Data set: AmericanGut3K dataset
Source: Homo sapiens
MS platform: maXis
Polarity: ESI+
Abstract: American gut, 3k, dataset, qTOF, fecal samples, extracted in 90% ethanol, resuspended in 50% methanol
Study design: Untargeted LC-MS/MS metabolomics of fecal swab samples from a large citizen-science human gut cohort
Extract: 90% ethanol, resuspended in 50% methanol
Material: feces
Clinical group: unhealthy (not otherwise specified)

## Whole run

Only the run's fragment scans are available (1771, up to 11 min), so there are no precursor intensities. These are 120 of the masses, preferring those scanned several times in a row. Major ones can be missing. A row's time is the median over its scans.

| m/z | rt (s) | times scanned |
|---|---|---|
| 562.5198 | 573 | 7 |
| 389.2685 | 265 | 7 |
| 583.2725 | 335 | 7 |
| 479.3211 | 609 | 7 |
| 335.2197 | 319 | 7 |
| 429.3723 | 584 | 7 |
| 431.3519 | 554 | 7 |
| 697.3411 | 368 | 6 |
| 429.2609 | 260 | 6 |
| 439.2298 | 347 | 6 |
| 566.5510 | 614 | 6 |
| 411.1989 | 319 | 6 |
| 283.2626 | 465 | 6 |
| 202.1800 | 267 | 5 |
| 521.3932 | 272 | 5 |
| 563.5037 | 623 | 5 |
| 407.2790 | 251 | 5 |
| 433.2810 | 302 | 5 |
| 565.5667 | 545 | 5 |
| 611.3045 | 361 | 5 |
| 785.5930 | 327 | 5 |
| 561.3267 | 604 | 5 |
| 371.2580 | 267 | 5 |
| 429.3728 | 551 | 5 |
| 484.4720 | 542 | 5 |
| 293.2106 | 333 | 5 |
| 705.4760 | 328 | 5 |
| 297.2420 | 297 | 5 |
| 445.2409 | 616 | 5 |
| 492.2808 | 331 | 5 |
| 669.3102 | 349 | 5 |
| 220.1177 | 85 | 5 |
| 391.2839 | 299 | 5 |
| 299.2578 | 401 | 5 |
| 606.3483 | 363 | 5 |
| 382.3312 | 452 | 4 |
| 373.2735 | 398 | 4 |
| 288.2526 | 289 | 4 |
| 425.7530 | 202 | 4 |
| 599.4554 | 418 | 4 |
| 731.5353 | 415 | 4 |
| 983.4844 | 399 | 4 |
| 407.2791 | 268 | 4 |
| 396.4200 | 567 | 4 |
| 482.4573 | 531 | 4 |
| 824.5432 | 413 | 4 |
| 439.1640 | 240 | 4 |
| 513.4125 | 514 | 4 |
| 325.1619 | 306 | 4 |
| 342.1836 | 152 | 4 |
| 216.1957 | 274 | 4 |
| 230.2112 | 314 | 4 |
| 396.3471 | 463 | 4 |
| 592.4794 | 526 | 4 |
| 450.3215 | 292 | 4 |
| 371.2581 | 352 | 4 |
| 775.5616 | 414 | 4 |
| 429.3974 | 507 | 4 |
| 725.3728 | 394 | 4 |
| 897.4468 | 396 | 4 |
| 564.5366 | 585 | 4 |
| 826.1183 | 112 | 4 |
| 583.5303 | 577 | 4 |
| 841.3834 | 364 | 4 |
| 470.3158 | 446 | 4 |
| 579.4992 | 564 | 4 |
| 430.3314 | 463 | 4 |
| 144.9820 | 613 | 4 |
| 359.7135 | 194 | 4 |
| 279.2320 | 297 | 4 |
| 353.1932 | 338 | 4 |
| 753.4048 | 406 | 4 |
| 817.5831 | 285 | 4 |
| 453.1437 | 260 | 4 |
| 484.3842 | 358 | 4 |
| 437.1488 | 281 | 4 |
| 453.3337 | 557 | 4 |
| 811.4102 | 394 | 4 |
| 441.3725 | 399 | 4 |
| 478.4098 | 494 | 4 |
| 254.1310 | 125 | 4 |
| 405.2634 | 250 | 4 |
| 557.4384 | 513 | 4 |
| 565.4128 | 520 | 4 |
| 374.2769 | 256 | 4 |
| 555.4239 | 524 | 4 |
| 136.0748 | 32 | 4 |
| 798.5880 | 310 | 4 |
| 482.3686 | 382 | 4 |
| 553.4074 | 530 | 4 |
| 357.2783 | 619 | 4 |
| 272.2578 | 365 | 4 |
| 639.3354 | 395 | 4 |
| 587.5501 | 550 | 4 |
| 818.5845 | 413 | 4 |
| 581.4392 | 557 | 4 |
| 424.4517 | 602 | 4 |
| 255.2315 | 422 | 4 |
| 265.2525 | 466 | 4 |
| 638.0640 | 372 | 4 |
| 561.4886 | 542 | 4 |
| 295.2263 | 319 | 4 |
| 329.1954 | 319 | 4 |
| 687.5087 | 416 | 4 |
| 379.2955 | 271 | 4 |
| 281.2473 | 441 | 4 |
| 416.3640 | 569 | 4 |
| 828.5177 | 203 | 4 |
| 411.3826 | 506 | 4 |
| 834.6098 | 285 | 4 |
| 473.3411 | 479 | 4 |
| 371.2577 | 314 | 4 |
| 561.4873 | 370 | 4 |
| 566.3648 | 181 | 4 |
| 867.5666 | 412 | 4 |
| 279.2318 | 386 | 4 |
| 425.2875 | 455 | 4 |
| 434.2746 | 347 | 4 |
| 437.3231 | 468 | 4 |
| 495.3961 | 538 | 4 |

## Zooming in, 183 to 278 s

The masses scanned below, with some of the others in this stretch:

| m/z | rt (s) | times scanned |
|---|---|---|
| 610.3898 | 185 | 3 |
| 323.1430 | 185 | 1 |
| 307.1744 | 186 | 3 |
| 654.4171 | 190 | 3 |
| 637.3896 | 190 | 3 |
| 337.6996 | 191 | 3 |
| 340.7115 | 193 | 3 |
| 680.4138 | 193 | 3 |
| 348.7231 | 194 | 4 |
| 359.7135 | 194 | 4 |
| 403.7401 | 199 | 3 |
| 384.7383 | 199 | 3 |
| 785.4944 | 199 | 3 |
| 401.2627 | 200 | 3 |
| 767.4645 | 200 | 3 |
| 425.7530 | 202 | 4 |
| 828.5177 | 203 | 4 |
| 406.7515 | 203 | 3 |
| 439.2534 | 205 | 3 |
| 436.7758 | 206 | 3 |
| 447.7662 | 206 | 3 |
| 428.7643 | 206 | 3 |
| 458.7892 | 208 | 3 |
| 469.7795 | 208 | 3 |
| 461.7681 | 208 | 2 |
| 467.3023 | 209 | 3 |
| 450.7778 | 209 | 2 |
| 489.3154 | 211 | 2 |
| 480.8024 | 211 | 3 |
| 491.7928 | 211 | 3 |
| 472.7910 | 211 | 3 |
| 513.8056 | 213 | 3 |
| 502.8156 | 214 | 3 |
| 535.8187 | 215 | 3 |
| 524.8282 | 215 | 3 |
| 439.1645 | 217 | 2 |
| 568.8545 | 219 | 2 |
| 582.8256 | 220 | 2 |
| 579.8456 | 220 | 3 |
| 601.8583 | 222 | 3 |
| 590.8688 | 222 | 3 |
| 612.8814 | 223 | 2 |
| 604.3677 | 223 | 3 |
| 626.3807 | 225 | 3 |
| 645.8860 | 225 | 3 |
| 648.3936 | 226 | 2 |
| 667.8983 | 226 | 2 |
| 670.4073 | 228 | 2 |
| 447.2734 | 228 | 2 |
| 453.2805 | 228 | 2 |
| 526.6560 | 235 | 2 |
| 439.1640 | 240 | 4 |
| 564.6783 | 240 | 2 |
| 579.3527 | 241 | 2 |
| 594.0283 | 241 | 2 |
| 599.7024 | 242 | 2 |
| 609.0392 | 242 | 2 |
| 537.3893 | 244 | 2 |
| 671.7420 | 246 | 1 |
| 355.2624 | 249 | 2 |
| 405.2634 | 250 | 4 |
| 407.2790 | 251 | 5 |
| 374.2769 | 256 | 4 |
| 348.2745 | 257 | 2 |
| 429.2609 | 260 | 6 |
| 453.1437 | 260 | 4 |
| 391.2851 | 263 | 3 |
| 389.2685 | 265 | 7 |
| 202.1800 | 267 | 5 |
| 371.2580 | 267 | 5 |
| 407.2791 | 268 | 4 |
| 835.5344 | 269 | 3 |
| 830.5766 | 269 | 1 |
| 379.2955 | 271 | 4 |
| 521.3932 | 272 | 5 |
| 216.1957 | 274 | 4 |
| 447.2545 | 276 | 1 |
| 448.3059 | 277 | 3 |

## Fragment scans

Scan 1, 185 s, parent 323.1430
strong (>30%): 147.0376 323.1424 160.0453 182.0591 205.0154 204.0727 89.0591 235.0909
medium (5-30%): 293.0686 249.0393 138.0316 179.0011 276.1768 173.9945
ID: Fragments with one fitting formula: 89.0591 C4H9O2+.

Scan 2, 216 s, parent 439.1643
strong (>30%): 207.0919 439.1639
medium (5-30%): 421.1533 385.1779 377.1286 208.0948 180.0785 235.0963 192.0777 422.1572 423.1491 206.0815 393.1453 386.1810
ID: Ion formula C22H24ClN6O2+; adduct and structure open. Estimated probability 0.93.
Peak assignments: 180.0785: C7H15ClNO2+; 192.0777: C8H15ClNO2+; 207.0919: C14H11N2+; 235.0963: C14H11N4+; 385.1779: C22H21N6O+; 421.1533: C22H22ClN6O+; 439.1639: precursor

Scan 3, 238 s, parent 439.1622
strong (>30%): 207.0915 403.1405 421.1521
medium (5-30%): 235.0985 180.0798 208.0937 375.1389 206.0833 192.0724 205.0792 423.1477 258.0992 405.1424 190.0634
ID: Likely formula C22H23ClN6O2 ([M+H]+, ion C22H24ClN6O2+). Estimated probability 0.94.
Peak assignments: 180.0798: C13H10N+; 190.0634: C8H13ClNO2+; 206.0833: C14H10N2+•; 207.0915: C14H11N2+; 235.0985: C13H16ClN2+; 258.0992: C11H17ClN3O2+; 403.1405: C22H20ClN6+; 421.1521: C22H22ClN6O+
Chance of each structure for C22H23ClN6O2 [M+H]+: CC(O)CCc1nc(Cl)c(CO)n1Cc1ccc(-c2ccccc2-c2nn[nH]n2)cc1: 19%; CCCC(O)c1nc(Cl)c(CO)n1Cc1ccc(-c2ccccc2-c2nn[nH]n2)cc1: 15%; other: 66%

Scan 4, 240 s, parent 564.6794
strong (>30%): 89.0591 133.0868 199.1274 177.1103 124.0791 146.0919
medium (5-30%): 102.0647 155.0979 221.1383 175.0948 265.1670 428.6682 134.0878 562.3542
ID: Fragments with one fitting formula: 146.0919 C5H12N3O2+, 89.0591 C4H9O2+.

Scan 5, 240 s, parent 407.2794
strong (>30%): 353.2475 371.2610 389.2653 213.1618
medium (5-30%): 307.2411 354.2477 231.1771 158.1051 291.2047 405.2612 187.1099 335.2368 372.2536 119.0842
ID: Likely formula C24H38O5 ([M+H]+, ion C24H39O5+).

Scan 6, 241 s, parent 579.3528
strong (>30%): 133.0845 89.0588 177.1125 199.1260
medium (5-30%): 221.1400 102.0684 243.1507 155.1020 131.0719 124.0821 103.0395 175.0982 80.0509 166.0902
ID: Tentative composition C32H51O9+. A better scan would help confirm this.

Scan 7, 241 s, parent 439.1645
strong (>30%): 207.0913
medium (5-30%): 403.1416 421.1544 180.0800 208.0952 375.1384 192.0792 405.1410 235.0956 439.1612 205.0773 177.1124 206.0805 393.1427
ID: Likely formula C22H23ClN6O2 ([M+H]+, ion C22H24ClN6O2+). Estimated probability 0.91. Class: Azoles.
Peak assignments: 180.0800: C13H10N+; 205.0773: C13H14Cl+; 206.0805: C6H13ClN5O+; 207.0913: C14H11N2+; 235.0956: C8H16ClN4O2+; 403.1416: C22H20ClN6+; 421.1544: C22H22ClN6O+; 439.1612: precursor
Chance of each structure for C22H23ClN6O2 [M+H]+: CC(O)CCc1nc(Cl)c(CO)n1Cc1ccc(-c2ccccc2-c2nn[nH]n2)cc1: 19%; CCCC(O)c1nc(Cl)c(CO)n1Cc1ccc(-c2ccccc2-c2nn[nH]n2)cc1: 15%; other: 66%

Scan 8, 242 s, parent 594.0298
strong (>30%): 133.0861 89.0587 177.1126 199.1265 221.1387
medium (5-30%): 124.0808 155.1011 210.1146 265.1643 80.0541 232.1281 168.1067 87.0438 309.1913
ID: Fragments with one fitting formula: 133.0861 C6H13O3+, 89.0587 C4H9O2+, 87.0438 C4H7O2+.

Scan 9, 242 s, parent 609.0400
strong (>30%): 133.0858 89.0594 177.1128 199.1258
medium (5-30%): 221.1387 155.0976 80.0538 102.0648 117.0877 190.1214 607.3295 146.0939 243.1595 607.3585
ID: Fragments with one fitting formula: 133.0858 C6H13O3+, 89.0594 C4H9O2+.

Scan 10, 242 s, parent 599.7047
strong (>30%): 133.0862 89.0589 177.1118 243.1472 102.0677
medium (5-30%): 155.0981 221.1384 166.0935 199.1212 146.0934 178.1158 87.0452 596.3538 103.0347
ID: Fragments with one fitting formula: 133.0862 C6H13O3+, 89.0589 C4H9O2+.

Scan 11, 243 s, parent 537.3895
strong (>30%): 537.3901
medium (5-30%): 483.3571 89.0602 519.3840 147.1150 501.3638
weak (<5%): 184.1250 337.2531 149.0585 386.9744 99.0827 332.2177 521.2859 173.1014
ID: Tentative composition C30H53N2O6+.

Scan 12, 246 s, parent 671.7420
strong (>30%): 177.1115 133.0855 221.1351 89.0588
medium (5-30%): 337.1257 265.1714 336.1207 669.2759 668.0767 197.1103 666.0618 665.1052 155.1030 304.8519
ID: Fragments with one fitting formula: 133.0855 C6H13O3+, 89.0588 C4H9O2+.

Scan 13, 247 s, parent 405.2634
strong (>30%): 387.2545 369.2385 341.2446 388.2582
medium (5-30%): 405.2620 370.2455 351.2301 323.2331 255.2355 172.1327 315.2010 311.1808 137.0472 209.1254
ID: Ion formula C24H37O5+; adduct and structure open. A better scan would help confirm this.

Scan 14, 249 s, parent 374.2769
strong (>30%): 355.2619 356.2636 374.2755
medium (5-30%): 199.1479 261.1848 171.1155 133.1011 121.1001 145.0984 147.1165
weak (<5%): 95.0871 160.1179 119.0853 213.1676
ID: Fragments with one fitting formula: 171.1155 C13H15+, 147.1165 C11H15+, 133.1011 C10H13+, 121.1001 C9H13+.

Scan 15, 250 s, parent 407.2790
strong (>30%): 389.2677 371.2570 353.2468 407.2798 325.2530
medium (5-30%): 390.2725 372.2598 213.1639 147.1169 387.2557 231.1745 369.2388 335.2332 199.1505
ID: [M+H]+ of C24H38O5; best candidate, uncertain: 3-alpha-7-beta-12-keto, CC(CCC(=O)O)C1CCC2C3C(O)CC4CC(O)CCC4(C)C3CC(=O)C12C. Estimated probability 0.55.
Peak assignments: 147.1169: C11H15+; 213.1639: C16H21+; 231.1745: C16H23O+; 325.2530: C23H33O+; 353.2468: C24H33O2+; 371.2570: C24H35O3+; 389.2677: C24H37O4+; 407.2798: precursor
Chance of each structure for C24H38O5 [M+H]+: 3-alpha-7-beta-12-keto, CC(CCC(=O)O)C1CCC2C3C(O)CC4CC(O)CCC4(C)C3CC(=O)C12C: 55%; 3alpha,12beta-Dihydroxy-11-oxo-5beta-cholan-24-oic Acid, CC(CCC(=O)O)C1CCC2C3CCC4CC(O)CCC4(C)C3C(=O)C(O)C12C: 5%; CC(CCC(=O)O)C1CC(=O)C2C3CCC4CC(O)CCC4(C)C3CC(O)C12C: 4%; other: 36%

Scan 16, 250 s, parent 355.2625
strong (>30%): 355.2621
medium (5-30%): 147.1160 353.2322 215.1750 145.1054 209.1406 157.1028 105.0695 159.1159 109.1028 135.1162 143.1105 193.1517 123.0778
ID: Tentative composition C24H35O2+.

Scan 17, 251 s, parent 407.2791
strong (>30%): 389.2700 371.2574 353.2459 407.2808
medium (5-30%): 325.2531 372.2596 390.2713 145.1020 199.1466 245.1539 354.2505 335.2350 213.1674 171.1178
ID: Likely formula C24H38O5 ([M+H]+, ion C24H39O5+). A better scan would help confirm this. Estimated probability 0.80.
Peak assignments: 199.1466: C15H19+; 245.1539: C16H21O2+; 325.2531: C23H33O+; 335.2350: C24H31O+; 353.2459: C24H33O2+; 371.2574: C24H35O3+; 407.2808: precursor
Chance of each structure for C24H38O5 [M+H]+: 3-Dehydrocholic acid, CC(CCC(=O)O)C1CCC2C3C(O)CC4CC(=O)CCC4(C)C3CC(O)C12C: 13%; 6alpha,7alpha-Dihydroxy-3-oxo-5beta-cholan-24-oic Acid, CC(CCC(=O)O)C1CCC2C3C(O)C(O)C4CC(=O)CCC4(C)C3CCC12C: 7%; 3alpha,12beta-Dihydroxy-11-oxo-5beta-cholan-24-oic Acid, CC(CCC(=O)O)C1CCC2C3CCC4CC(O)CCC4(C)C3C(=O)C(O)C12C: 5%; 6beta,12alpha-Dihydroxy-3-oxo-5beta-cholan-24-oic Acid, CC(CCC(=O)O)C1CCC2C3CC(O)C4CC(=O)CCC4(C)C3CC(O)C12C: 4%; CC(CCC(=O)O)C1CCC2C3C(O)CC4CC(O)CCC4(C)C3C(=O)CC12C: 4%; other: 67%

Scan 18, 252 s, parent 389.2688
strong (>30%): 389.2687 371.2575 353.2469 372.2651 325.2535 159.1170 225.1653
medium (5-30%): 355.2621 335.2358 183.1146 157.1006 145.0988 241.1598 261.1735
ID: Ion formula C24H37O4+; adduct and structure open.

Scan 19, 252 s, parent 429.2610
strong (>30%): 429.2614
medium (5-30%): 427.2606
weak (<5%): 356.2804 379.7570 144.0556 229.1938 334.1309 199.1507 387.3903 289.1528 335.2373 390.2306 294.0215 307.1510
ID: Tentative composition C24H38NaO5+. A better scan would help confirm this.

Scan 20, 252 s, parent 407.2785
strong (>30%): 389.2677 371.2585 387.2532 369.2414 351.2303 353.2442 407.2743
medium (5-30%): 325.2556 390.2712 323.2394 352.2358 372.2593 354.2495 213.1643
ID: Likely 3-alpha-7-beta-12-keto, CC(CCC(=O)O)C1CCC2C3C(O)CC4CC(O)CCC4(C)C3CC(=O)C12C or a close isomer (C24H38O5, [M+H]+).

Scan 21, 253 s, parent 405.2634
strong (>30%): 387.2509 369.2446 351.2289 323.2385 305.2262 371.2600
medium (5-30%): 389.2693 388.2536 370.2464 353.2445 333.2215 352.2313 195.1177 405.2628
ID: Ion formula C24H37O5+; adduct and structure open. A better scan would help confirm this.

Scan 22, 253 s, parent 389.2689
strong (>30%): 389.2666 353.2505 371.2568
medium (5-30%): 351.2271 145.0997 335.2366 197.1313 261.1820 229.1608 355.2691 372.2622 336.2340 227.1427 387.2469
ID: Likely formula C24H36O4 ([M+H]+, ion C24H37O4+).

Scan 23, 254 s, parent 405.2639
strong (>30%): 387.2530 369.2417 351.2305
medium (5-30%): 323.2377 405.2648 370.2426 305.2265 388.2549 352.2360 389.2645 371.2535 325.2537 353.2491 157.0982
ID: Ion formula C24H37O5+; adduct and structure open. A better scan would help confirm this. Estimated probability 0.97.
Peak assignments: 305.2265: C23H29+; 351.2305: C24H31O2+; 369.2417: C24H33O3+; 387.2530: C24H35O4+; 405.2648: precursor

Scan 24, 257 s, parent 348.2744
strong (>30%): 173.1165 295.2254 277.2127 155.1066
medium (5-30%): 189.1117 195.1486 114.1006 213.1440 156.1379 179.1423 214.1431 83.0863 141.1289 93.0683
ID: Tentative composition C18H38NO5+. Estimated probability 0.68.
Peak assignments: 155.1066: C9H15O2+; 156.1379: C9H18NO+; 173.1165: C9H17O3+; 179.1423: C12H19O+; 189.1117: C9H17O4+; 295.2254: C18H31O3+

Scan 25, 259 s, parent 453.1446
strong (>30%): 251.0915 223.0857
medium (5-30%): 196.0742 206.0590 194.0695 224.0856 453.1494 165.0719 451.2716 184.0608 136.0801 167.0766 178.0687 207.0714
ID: Likely formula C22H21ClN6O3 ([M+H]+, ion C22H22ClN6O3+). Estimated probability 0.88.
Peak assignments: 184.0608: C9H6N5+; 206.0590: C14H8NO+; 223.0857: C14H11N2O+; 251.0915: C14H11N4O+
Chance of each structure for C22H21ClN6O3 [M+H]+: CCCCc1nc(Cl)c(C(=O)O)n1Cc1ccc(-c2ccccc2-c2nn[nH]n2)c(O)c1 (in silico): 9%; CCCCc1nc(Cl)c(C(=O)O)n1Cc1ccc(-c2ccc(O)cc2-c2nn[nH]n2)cc1: 8%; CCCCc1nc(Cl)c(C(=O)O)n1Cc1ccc(-c2cc(O)ccc2-c2nn[nH]n2)cc1 (in silico): 4%; other: 79%

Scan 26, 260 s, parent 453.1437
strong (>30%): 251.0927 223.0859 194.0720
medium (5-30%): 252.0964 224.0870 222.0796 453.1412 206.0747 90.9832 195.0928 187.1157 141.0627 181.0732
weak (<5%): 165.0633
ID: Tentative composition C22H22ClN6O3+. Estimated probability 0.58.
Peak assignments: 181.0732: C6H14ClN2O2+; 194.0720: C11H13ClN+; 195.0928: C12H16Cl+; 223.0859: C14H11N2O+; 453.1412: precursor
Chance of each structure for C22H21ClN6O3 [M+H]+: CC(=O)CCc1nc(Cl)c(CO)n1Cc1ccc(-c2ccccc2-c2nn[nH]n2)c(O)c1 (in silico): 8%; CCCCc1nc(Cl)c(C(=O)O)n1Cc1ccc(-c2ccc(O)cc2-c2nn[nH]n2)cc1: 7%; CCCC(O)c1nc(Cl)c(C=O)n1Cc1ccc(-c2ccccc2-c2nn[nH]n2)cc1O (in silico): 3%; other: 82%

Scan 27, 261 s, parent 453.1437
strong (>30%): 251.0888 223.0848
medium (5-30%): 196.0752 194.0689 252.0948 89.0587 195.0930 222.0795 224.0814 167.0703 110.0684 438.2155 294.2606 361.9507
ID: Tentative composition C22H22ClN6O3+. Estimated probability 0.59.
Peak assignments: 167.0703: C9H11O3+; 194.0689: C6H13ClN3O2+; 195.0930: C12H16Cl+; 196.0752: C13H10NO+; 222.0795: C11H13ClN3+; 224.0814: C13H10N3O+
Chance of each structure for C22H21ClN6O3 [M+H]+: CC(=O)CCc1nc(Cl)c(CO)n1Cc1ccc(-c2ccccc2-c2nn[nH]n2)c(O)c1 (in silico): 8%; CCCCc1nc(Cl)c(C(=O)O)n1Cc1ccc(-c2ccc(O)cc2-c2nn[nH]n2)cc1: 6%; CCCC(O)c1nc(Cl)c(C=O)n1Cc1ccc(-c2ccccc2-c2nn[nH]n2)cc1O (in silico): 3%; other: 83%

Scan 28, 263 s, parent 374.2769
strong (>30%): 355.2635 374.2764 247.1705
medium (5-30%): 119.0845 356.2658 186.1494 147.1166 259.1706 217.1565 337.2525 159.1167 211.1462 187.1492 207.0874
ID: Fragments with one fitting formula: 159.1167 C12H15+, 147.1166 C11H15+, 119.0845 C9H11+.

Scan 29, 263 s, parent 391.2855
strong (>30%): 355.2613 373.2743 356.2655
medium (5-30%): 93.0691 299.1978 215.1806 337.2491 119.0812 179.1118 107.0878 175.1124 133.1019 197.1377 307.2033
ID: Tentative composition C24H39O4+. Estimated probability 0.90.
Peak assignments: 93.0691: C7H9+; 307.2033: C22H27O+; 355.2613: C24H35O2+; 373.2743: C24H37O3+
Chance of each structure: Muricholic acid, CC(CCC(=O)O)C1CCC2C3C(O)C(O)C4CC(O)CCC4(C)C3CCC12C as [M+H-H2O]+: 7%; 3beta-Hydroxy-11-oxo-5beta-cholan-24-oic Acid, CC(CCC(=O)O)C1CCC2C3CCC4CC(O)CCC4(C)C3C(=O)CC12C as [M+H]+: 4%; other: 89%

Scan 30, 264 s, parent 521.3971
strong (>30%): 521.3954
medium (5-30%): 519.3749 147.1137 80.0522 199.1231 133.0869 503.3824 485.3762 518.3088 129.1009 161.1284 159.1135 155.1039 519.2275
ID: Tentative composition C30H53N2O5+. A better scan would help confirm this.

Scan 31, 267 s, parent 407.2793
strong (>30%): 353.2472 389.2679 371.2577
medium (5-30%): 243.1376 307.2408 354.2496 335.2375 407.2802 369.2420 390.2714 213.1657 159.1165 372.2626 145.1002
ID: [M+H]+ of C24H38O5. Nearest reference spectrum 3-alpha-7-beta-12-keto, CC(CCC(=O)O)C1CCC2C3C(O)CC4CC(O)CCC4(C)C3CC(=O)C12C; the fit is partial, so an isomer is as likely.
Peak assignments: 145.1002: C11H13+; 159.1165: C12H15+; 307.2408: C23H31+; 335.2375: C24H31O+; 353.2472: C24H33O2+; 371.2577: C24H35O3+; 389.2679: C24H37O4+; 407.2802: precursor

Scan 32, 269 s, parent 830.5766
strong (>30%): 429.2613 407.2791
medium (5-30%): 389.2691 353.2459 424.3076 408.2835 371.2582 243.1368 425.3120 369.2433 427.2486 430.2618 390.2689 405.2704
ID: Comes out with scan 31, and the two masses fit one molecule, C24H38O5, as [M+H]+ there and [2M+NH4]+ here. That would make the ion C48H80NO10+.
Peak assignments: 243.1368: C16H19O2+; 353.2459: C24H33O2+; 371.2582: C24H35O3+; 389.2691: C24H37O4+; 407.2791: C24H39O5+; 429.2613: C26H37O5+

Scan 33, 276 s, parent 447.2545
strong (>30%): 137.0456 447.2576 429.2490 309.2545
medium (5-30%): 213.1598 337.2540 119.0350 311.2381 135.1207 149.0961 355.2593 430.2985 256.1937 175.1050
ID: Fragments with one fitting formula: 149.0961 C10H13O+, 119.0350 C5H3N4+.

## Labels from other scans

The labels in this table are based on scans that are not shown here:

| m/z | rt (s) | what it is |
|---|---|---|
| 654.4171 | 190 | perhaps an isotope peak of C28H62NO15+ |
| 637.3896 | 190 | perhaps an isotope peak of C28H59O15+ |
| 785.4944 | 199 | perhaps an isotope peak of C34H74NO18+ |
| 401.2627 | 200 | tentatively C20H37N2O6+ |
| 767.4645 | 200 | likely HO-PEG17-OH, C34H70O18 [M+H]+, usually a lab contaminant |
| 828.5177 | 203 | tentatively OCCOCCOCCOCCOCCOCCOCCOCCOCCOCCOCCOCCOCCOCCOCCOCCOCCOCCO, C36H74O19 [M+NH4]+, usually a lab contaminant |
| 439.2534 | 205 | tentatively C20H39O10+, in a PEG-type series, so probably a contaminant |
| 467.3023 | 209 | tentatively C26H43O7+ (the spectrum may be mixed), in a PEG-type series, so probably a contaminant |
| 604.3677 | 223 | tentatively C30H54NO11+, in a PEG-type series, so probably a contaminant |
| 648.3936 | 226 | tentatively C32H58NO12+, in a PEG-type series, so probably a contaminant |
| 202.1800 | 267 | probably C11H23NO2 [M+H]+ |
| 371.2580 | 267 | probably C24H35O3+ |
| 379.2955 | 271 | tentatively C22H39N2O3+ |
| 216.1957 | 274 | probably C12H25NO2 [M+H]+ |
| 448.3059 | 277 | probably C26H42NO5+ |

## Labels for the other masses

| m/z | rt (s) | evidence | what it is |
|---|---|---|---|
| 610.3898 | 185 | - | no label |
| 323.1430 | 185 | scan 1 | no label |
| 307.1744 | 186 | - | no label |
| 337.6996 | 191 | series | likely a PEG-type polymer or detergent, in a series 44.026 Da apart in neutral mass |
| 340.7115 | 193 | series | likely a PEG-type polymer or detergent, in a series 44.026 Da apart in neutral mass |
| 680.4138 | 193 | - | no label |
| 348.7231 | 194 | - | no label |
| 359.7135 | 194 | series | likely a PEG-type polymer or detergent, in a series 44.026 Da apart in neutral mass |
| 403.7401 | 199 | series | likely a PEG-type polymer or detergent, in a series 44.026 Da apart in neutral mass |
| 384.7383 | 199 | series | likely a PEG-type polymer or detergent, in a series 44.026 Da apart in neutral mass |
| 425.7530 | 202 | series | likely a PEG-type polymer or detergent, in a series 44.026 Da apart in neutral mass |
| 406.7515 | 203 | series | likely a PEG-type polymer or detergent, in a series 44.026 Da apart in neutral mass |
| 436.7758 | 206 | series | likely a PEG-type polymer or detergent, in a series 44.026 Da apart in neutral mass |
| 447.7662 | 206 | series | likely a PEG-type polymer or detergent, in a series 44.026 Da apart in neutral mass |
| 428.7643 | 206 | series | likely a PEG-type polymer or detergent, in a series 44.026 Da apart in neutral mass |
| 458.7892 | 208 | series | likely a PEG-type polymer or detergent, in a series 44.026 Da apart in neutral mass |
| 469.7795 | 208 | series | likely a PEG-type polymer or detergent, in a series 44.026 Da apart in neutral mass |
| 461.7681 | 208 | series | likely a PEG-type polymer or detergent, in a series 44.026 Da apart in neutral mass |
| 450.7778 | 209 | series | likely a PEG-type polymer or detergent, in a series 44.026 Da apart in neutral mass |
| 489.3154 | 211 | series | likely a PEG-type polymer or detergent, in a series 44.026 Da apart in neutral mass |
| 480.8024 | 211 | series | likely a PEG-type polymer or detergent, in a series 44.026 Da apart in neutral mass |
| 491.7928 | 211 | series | likely a PEG-type polymer or detergent, in a series 44.026 Da apart in neutral mass |
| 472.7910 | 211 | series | likely a PEG-type polymer or detergent, in a series 44.026 Da apart in neutral mass |
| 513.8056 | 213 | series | likely a PEG-type polymer or detergent, in a series 44.026 Da apart in neutral mass |
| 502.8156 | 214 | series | likely a PEG-type polymer or detergent, in a series 44.026 Da apart in neutral mass |
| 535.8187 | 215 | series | likely a PEG-type polymer or detergent, in a series 44.026 Da apart in neutral mass |
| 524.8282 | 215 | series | likely a PEG-type polymer or detergent, in a series 44.026 Da apart in neutral mass |
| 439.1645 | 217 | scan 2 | C22H24ClN6O2+ |
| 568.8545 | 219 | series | likely a PEG-type polymer or detergent, in a series 44.026 Da apart in neutral mass |
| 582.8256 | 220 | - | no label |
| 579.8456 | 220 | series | likely a PEG-type polymer or detergent, in a series 44.026 Da apart in neutral mass |
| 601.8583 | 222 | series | likely a PEG-type polymer or detergent, in a series 44.026 Da apart in neutral mass |
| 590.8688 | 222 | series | likely a PEG-type polymer or detergent, in a series 44.026 Da apart in neutral mass |
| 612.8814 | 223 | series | likely a PEG-type polymer or detergent, in a series 44.026 Da apart in neutral mass |
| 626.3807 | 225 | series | likely a PEG-type polymer or detergent, in a series 44.026 Da apart in neutral mass |
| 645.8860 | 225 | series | likely a PEG-type polymer or detergent, in a series 44.026 Da apart in neutral mass |
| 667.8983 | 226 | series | likely a PEG-type polymer or detergent, in a series 44.026 Da apart in neutral mass |
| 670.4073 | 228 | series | likely a PEG-type polymer or detergent, in a series 44.026 Da apart in neutral mass |
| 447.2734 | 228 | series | likely a PEG-type polymer or detergent, in a series 44.026 Da apart in neutral mass |
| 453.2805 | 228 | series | likely a PEG-type polymer or detergent, in a series 44.026 Da apart in neutral mass |
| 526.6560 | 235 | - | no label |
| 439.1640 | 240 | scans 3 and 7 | probably C22H23ClN6O2 [M+H]+ |
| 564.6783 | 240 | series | likely a PEG-type polymer or detergent, in a series 44.026 Da apart in neutral mass |
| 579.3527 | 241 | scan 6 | tentatively C32H51O9+, in a PEG-type series, so probably a contaminant |
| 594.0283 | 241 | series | likely a PEG-type polymer or detergent, in a series 44.026 Da apart in neutral mass |
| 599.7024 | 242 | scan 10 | no label |
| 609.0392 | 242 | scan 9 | no label |
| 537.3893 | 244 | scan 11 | tentatively C30H53N2O6+ |
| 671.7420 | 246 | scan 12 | no label |
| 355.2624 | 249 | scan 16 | tentatively C24H35O2+ |
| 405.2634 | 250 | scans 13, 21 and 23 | probably C24H37O5+ |
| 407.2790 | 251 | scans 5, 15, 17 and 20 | likely 3-alpha-7-beta-12-keto or an isomer, C24H38O5 [M+H]+ |
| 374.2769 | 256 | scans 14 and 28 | no label |
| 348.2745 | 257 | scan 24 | tentatively C18H38NO5+ |
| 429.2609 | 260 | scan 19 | tentatively C24H38NaO5+ |
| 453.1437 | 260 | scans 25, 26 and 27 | probably C22H21ClN6O3 [M+H]+ |
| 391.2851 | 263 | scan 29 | tentatively C24H39O4+ |
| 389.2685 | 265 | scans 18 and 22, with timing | probably [M+H-H2O]+ of the molecule that gives 407.2791 (tentatively 3-alpha-7-beta-12-keto or an isomer) |
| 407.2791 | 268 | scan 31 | tentatively 3-alpha-7-beta-12-keto or an isomer, C24H38O5 [M+H]+ |
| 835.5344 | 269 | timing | probably [2M+Na]+ of the molecule that gives 407.2791 (tentatively 3-alpha-7-beta-12-keto or an isomer) |
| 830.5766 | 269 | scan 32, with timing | probably [2M+NH4]+ of the molecule that gives 407.2791 (tentatively 3-alpha-7-beta-12-keto or an isomer) |
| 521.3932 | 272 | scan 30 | tentatively C30H53N2O5+ |
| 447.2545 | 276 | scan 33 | no label |

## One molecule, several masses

- At 268 s, 4 masses probably come from one molecule, tentatively 3-alpha-7-beta-12-keto or an isomer (C24H38O5): 407.2791 [M+H]+, 389.2685 [M+H-H2O]+, 835.5344 [2M+Na]+ and 830.5766 [2M+NH4]+.